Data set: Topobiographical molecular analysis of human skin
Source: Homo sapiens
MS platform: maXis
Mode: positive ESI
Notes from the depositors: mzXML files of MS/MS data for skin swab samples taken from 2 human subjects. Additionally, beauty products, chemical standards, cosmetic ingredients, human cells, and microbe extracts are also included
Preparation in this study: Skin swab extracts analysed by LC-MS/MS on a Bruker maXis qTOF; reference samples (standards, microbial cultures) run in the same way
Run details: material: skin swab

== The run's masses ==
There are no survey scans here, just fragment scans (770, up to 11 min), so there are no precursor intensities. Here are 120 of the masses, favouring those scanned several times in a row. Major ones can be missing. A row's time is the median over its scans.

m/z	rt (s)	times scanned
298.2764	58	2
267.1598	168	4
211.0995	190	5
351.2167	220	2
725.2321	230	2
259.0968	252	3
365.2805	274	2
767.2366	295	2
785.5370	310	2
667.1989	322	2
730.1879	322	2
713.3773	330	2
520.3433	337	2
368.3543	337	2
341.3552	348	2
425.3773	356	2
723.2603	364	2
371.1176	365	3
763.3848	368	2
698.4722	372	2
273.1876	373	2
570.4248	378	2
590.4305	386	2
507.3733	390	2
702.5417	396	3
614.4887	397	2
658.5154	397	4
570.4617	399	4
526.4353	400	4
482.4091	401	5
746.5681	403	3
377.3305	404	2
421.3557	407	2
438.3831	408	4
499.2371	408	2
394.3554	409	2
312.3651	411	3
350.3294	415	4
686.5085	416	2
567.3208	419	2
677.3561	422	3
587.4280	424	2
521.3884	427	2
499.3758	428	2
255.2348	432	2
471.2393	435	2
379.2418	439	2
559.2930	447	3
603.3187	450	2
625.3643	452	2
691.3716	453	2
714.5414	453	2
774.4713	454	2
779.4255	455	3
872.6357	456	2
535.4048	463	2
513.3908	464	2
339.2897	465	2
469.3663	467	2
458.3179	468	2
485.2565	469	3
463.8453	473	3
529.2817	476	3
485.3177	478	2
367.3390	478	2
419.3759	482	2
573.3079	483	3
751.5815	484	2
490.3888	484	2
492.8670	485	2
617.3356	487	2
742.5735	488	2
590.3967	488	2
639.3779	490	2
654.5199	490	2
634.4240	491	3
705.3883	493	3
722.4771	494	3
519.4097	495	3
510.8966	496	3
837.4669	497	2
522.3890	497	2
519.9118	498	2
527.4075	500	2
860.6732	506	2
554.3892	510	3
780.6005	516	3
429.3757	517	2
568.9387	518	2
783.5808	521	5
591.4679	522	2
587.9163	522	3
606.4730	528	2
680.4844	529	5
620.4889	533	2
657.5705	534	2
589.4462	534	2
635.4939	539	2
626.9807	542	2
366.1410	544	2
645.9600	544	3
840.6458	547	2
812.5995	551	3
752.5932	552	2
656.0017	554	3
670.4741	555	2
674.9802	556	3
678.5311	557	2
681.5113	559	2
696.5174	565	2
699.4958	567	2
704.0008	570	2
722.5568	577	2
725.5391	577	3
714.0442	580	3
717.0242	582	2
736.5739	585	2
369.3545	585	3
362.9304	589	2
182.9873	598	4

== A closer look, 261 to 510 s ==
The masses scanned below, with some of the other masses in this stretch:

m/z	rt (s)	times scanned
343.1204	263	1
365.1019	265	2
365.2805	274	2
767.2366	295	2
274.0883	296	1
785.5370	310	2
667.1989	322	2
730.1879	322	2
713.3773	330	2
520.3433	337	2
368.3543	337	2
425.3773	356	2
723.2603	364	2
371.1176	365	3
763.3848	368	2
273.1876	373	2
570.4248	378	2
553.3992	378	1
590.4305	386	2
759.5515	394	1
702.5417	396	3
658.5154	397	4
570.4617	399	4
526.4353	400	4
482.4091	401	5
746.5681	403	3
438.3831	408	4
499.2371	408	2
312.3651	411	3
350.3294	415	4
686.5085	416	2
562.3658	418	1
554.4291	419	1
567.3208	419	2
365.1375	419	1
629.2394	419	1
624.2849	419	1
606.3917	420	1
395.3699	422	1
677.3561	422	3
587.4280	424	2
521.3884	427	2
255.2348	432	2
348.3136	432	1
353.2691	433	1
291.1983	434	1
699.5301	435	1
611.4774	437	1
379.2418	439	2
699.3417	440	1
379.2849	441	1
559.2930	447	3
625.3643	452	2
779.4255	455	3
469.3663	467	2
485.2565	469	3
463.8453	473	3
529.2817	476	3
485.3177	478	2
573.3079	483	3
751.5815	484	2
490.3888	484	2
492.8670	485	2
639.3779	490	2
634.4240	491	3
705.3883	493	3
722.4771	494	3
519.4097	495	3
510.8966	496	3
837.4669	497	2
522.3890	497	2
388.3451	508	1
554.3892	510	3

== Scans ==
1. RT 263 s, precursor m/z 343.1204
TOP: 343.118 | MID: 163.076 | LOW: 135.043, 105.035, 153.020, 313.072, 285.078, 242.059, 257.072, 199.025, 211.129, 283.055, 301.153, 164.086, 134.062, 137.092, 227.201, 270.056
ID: [M+H]+ of C19H18O6; a weak lead is 6-Demethoxytangeretin, COc1ccc(-c2cc(=O)c3c(OC)cc(OC)c(OC)c3o2)cc1 or something close to it.

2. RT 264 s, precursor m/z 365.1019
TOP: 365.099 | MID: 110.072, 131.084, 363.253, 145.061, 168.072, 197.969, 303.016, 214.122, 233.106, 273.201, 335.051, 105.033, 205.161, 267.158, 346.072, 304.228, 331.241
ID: Comes out with scan 1, and together they fit one molecule, C19H18O6, as [M+H]+ there and [M+Na]+ here. The ion is then C19H18NaO6+.

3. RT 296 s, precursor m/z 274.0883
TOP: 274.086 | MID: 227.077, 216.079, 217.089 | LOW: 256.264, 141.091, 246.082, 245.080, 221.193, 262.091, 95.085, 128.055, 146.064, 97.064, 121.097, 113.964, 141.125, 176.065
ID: Tentative composition C18H12NO2+.

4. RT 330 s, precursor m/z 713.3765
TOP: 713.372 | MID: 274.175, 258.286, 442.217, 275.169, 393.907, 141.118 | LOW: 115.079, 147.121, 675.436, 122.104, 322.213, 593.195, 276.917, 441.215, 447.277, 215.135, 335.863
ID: Tentative composition C34H58NaO14+. Another ion of the same compound would help confirm this.

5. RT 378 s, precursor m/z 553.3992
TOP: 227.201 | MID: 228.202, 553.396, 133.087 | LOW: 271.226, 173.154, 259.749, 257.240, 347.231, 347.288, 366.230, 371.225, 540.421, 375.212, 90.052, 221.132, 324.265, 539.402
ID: Tentative composition C28H57O10+. This scan alone may not settle the call.
Possible structures for C28H56O10 [M+H]+ (probability):
CCCCCCCCCCCC(=O)OCCOCCOCCOCCOCCOCCOCCOCCO, p=0.29
not listed, p=0.71

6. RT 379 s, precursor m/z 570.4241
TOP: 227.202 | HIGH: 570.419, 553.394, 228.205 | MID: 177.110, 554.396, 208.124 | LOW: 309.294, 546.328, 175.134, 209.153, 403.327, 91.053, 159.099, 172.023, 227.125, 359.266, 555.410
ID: Likely CCCCCCCCCCCC(=O)OCCOCCOCCOCCOCCOCCOCCOCCO or a close isomer (C28H56O10, [M+NH4]+).

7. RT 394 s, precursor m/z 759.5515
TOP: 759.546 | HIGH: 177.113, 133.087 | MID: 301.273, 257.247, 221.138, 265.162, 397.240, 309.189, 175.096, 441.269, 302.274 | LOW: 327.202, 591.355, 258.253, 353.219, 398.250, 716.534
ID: Tentative composition C38H79O14+. This scan alone may not settle the call.
Possible structures for C38H78O14 [M+H]+ (probability):
CCCCCCCCCCCCOCCOCCOCCOCCOCCOCCOCCOCCOCCOCCOCCOCCOCCO, p=0.24
not listed, p=0.76

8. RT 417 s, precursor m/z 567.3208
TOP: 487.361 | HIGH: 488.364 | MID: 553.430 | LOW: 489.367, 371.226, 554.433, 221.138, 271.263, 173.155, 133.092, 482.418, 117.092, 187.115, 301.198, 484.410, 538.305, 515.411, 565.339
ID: Peaks explained: 487.361 C25H52NaO7+, 371.226 C16H35O9+. [M+Na]+ of C25H52O10S; a weak lead is CCCCCCCCCCCCCOCCOCCOCCOCCOCCOCCOS(=O)(=O)O or something close to it. Likely class: Organic sulfuric acids and derivatives.

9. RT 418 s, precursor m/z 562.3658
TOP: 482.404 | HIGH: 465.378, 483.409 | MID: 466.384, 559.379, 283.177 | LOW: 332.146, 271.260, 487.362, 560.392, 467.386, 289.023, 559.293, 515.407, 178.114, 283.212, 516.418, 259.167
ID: Comes out with scan 8, and the two masses fit one molecule, C25H52O10S, as [M+Na]+ there and [M+NH4]+ here. That would make the ion C25H56NO10S+.

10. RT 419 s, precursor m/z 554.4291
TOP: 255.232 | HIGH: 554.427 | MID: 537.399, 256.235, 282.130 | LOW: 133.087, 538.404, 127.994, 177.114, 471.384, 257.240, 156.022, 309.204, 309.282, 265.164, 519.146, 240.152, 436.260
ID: [M+NH4]+ of C28H56O9; a weak lead is CCCCCCCCCCCCCC(=O)OCCOCCOCCOCCOCCOCCOCCO or something close to it. This scan alone may not settle the call.

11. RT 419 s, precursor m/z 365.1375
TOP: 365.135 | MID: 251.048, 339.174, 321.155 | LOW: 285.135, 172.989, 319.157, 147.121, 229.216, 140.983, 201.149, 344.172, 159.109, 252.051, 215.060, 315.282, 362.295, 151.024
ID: Tentative composition C20H22NaO5+. Another ion of the same compound would help confirm this.

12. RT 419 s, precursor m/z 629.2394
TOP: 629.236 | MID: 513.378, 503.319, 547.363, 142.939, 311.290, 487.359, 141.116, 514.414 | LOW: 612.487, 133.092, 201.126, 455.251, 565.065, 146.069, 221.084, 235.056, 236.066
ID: Tentative composition C36H37O10+. Another ion of the same compound would help confirm this. Some main peaks are unassigned, so the spectrum may be mixed.

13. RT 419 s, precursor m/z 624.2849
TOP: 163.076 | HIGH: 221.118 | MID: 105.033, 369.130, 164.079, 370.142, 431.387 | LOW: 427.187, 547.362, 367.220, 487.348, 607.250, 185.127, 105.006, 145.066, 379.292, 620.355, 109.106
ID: Tentative composition C34H42NO10+. This scan alone may not settle the call.

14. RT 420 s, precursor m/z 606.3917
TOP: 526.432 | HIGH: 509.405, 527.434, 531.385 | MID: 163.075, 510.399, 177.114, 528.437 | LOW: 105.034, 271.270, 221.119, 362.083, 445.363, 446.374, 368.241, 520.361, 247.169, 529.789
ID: Tentative composition C27H60NO11S+. This scan alone may not settle the call.

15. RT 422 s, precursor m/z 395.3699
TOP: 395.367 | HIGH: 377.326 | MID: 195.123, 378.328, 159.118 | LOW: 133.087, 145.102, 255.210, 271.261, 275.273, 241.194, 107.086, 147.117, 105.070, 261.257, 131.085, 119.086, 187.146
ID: Tentative composition C29H47+. This scan alone may not settle the call.

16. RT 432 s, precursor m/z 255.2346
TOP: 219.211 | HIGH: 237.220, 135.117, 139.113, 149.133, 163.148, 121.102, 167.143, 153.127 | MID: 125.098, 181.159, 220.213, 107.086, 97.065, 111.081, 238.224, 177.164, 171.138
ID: Tentative composition C16H31O2+.

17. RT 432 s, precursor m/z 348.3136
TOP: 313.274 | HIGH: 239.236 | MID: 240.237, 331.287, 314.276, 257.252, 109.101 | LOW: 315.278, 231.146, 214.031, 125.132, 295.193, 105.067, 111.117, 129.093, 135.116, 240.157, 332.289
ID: Tentatively the lipid MG 16:0 (C19H38O4, [M+NH4]+).

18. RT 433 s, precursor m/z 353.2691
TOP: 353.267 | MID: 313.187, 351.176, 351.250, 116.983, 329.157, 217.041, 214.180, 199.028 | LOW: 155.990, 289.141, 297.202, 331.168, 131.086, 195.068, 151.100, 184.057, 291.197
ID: Appears at about the same time as scan 17, and the two masses fit one molecule, C19H38O4, as [M+NH4]+ there and [M+Na]+ here. That would make the ion C19H38NaO4+.

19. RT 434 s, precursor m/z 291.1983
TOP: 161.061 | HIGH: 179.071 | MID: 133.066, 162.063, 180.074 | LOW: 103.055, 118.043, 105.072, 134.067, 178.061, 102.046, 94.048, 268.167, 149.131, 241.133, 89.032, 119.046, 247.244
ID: Assigned product ions: 179.071 C10H11O3+, 133.066 C9H9O+, 103.055 C8H7+. Best structure, with high confidence: Octinoxate, CCCCC(CC)COC(=O)C=Cc1ccc(OC)cc1 (C18H26O3, [M+H]+).

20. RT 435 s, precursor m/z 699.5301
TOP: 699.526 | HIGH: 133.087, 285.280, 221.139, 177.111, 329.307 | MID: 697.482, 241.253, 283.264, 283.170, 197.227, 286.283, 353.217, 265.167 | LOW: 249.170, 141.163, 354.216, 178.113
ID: Tentative composition C36H75O12+. Another ion of the same compound would help confirm this.

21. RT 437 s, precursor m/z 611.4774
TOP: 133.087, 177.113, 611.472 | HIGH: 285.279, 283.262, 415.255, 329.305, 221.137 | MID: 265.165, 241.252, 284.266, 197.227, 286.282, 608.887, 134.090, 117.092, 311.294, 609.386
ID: Tentative composition C32H67O10+. This scan alone may not settle the call.
Possible structures for C32H66O10 [M+H]+ (probability):
CCCCCCCCCCCCCCOCCOCCOCCOCCOCCOCCOCCOCCOCCO, p=0.24
CC(C)(C)OCCCCCCCCCCCCOCCOCCOCCOCCOCCOCCOCCOCCO, p=0.04
CCCCCCCCCCCCOCCC(C)OCCOCCOCCOCCOCCOCCOCCOCCO, p=0.03
not listed, p=0.69

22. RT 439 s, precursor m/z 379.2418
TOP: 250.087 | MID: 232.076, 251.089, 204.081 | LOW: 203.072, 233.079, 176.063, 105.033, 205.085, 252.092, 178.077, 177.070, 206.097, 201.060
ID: Likely Octocrylene, CCCCC(CC)COC(=O)C(C#N)=C(c1ccccc1)c1ccccc1 (C24H27NO2, [M+NH4]+). Likely class: Benzene and substituted derivatives.
Possible structures for C24H27NO2 [M+NH4]+ (probability):
Octocrylene, CCCCC(CC)COC(=O)C(C#N)=C(c1ccccc1)c1ccccc1, p=0.78
octan-2-yl 2-cyano-3,3-diphenylprop-2-enoate, CCCCCCC(C)OC(=O)C(C#N)=C(c1ccccc1)c1ccccc1, p=0.04
not listed, p=0.18

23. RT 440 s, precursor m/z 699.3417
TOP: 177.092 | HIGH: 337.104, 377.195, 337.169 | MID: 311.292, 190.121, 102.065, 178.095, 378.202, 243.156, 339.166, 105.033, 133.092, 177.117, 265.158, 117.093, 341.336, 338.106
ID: Tentative composition C38H51O12+. Another ion of the same compound would help confirm this.

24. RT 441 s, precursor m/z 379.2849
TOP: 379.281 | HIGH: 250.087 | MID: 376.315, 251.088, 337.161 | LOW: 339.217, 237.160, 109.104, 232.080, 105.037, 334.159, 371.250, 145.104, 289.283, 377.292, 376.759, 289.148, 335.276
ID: Ion formula C21H40NaO4+; adduct and structure open. Another ion of the same compound would help confirm this.

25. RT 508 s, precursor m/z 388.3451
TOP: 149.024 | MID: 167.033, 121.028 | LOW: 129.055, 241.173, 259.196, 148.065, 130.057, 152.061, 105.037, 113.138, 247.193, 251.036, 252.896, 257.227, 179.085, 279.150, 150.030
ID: Ion formula C22H46NO4+; adduct and structure open.

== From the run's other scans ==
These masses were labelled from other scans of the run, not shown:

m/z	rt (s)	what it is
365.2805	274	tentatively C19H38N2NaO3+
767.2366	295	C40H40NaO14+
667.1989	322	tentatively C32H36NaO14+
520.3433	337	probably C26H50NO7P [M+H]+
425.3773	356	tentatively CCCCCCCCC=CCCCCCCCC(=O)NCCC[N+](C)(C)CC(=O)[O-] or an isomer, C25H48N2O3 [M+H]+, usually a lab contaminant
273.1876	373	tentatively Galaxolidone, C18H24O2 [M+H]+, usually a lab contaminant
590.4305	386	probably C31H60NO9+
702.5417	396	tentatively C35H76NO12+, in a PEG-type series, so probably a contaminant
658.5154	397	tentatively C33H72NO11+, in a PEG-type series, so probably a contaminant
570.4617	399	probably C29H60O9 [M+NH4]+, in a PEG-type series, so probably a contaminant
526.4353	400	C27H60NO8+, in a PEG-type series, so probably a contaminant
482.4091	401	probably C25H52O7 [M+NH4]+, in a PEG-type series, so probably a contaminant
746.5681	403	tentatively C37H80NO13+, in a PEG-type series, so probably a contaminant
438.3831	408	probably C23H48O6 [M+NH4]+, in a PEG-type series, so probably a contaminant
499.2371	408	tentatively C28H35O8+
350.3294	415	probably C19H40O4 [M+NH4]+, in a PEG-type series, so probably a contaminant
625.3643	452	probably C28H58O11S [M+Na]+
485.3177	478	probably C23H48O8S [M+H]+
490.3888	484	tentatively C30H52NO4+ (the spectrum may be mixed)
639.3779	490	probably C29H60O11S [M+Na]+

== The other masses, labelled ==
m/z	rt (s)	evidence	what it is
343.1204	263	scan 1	tentatively 6-Demethoxytangeretin or an isomer, C19H18O6 [M+H]+
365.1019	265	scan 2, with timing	probably [M+Na]+ of the molecule that gives 343.1204 (tentatively 6-Demethoxytangeretin or an isomer)
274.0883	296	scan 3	tentatively C18H12NO2+
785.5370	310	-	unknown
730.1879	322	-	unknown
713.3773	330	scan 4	tentatively C34H58NaO14+
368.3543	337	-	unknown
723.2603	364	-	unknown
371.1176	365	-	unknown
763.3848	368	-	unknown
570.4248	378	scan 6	likely CCCCCCCCCCCC(=O)OCCOCCOCCOCCOCCOCCOCCOCCO or an isomer, C28H56O10 [M+NH4]+, usually a lab contaminant
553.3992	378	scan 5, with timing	probably [M+H]+ of the molecule that gives 570.4248 (likely CCCCCCCCCCCC(=O)OCCOCCOCCOCCOCCOCCOCCOCCO or an isomer), usually a lab contaminant
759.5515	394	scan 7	tentatively C38H79O14+
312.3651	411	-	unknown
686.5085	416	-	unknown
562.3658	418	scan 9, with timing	probably [M+NH4]+ of the molecule that gives 567.3208 (tentatively CCCCCCCCCCCCCOCCOCCOCCOCCOCCOCCOS(=O)(=O)O or an isomer), usually a lab contaminant
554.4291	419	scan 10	tentatively CCCCCCCCCCCCCC(=O)OCCOCCOCCOCCOCCOCCOCCO or an isomer, C28H56O9 [M+NH4]+, usually a lab contaminant
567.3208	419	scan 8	tentatively CCCCCCCCCCCCCOCCOCCOCCOCCOCCOCCOS(=O)(=O)O or an isomer, C25H52O10S [M+Na]+, usually a lab contaminant
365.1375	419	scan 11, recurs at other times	tentatively C20H22NaO5+ (perhaps background, or a peak's tail)
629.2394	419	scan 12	tentatively C36H37O10+ (the spectrum may be mixed)
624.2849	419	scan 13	tentatively C34H42NO10+
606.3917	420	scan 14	tentatively C27H60NO11S+
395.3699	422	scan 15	tentatively C29H47+
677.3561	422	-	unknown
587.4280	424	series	probably an ethoxylated polymer, in a series with steps of C2H4O
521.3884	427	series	probably an ethoxylated polymer, in a series with steps of C2H4O
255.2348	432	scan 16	tentatively C16H31O2+
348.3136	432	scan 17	tentatively MG 16:0, C19H38O4 [M+NH4]+
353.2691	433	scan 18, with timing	probably [M+Na]+ of the molecule that gives 348.3136 (tentatively MG 16:0)
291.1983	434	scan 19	likely Octinoxate, C18H26O3 [M+H]+, usually a lab contaminant
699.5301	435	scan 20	tentatively C36H75O12+
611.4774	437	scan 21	tentatively C32H67O10+
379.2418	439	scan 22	likely Octocrylene, C24H27NO2 [M+NH4]+, usually a lab contaminant
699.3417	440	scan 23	tentatively C38H51O12+
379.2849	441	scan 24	probably C21H40NaO4+
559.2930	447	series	probably an ethoxylated polymer, in a series with steps of C2H4O
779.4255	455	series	probably an ethoxylated polymer, in a series with steps of C2H4O
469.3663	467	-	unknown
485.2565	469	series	probably an ethoxylated polymer, in a series with steps of C2H4O
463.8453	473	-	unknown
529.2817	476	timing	probably [M+2Na-H]+ of the molecule that gives 485.3177 (C23H48O8S)
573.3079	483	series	probably an ethoxylated polymer, in a series with steps of C2H4O
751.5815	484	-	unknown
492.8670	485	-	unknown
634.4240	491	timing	probably [M+NH4]+ of the molecule that gives 639.3779 (C29H60O11S)
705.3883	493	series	probably an ethoxylated polymer, in a series with steps of C2H4O
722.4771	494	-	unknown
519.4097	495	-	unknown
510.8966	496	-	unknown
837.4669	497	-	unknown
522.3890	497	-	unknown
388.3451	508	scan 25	probably C22H46NO4+
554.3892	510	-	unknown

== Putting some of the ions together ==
- At 263 s, 2 masses probably come from one molecule, tentatively 6-Demethoxytangeretin or an isomer (C19H18O6): 343.1204 [M+H]+ and 365.1019 [M+Na]+.
- At 378 s, 2 masses probably come from one molecule, likely CCCCCCCCCCCC(=O)OCCOCCOCCOCCOCCOCCOCCOCCO or an isomer (C28H56O10), usually a lab contaminant: 570.4248 [M+NH4]+ and 553.3992 [M+H]+.
- At 419 s, 2 masses probably come from one molecule, tentatively CCCCCCCCCCCCCOCCOCCOCCOCCOCCOCCOS(=O)(=O)O or an isomer (C25H52O10S), usually a lab contaminant: 567.3208 [M+Na]+ and 562.3658 [M+NH4]+.
- At 432 s, 2 masses probably come from one molecule, tentatively MG 16:0 (C19H38O4): 348.3136 [M+NH4]+ and 353.2691 [M+Na]+.
- At 478 s, 2 masses probably come from one molecule, C23H48O8S: 485.3177 [M+H]+ and 529.2817 [M+2Na-H]+.
- At 490 s, 2 masses probably come from one molecule, C29H60O11S: 639.3779 [M+Na]+ and 634.4240 [M+NH4]+.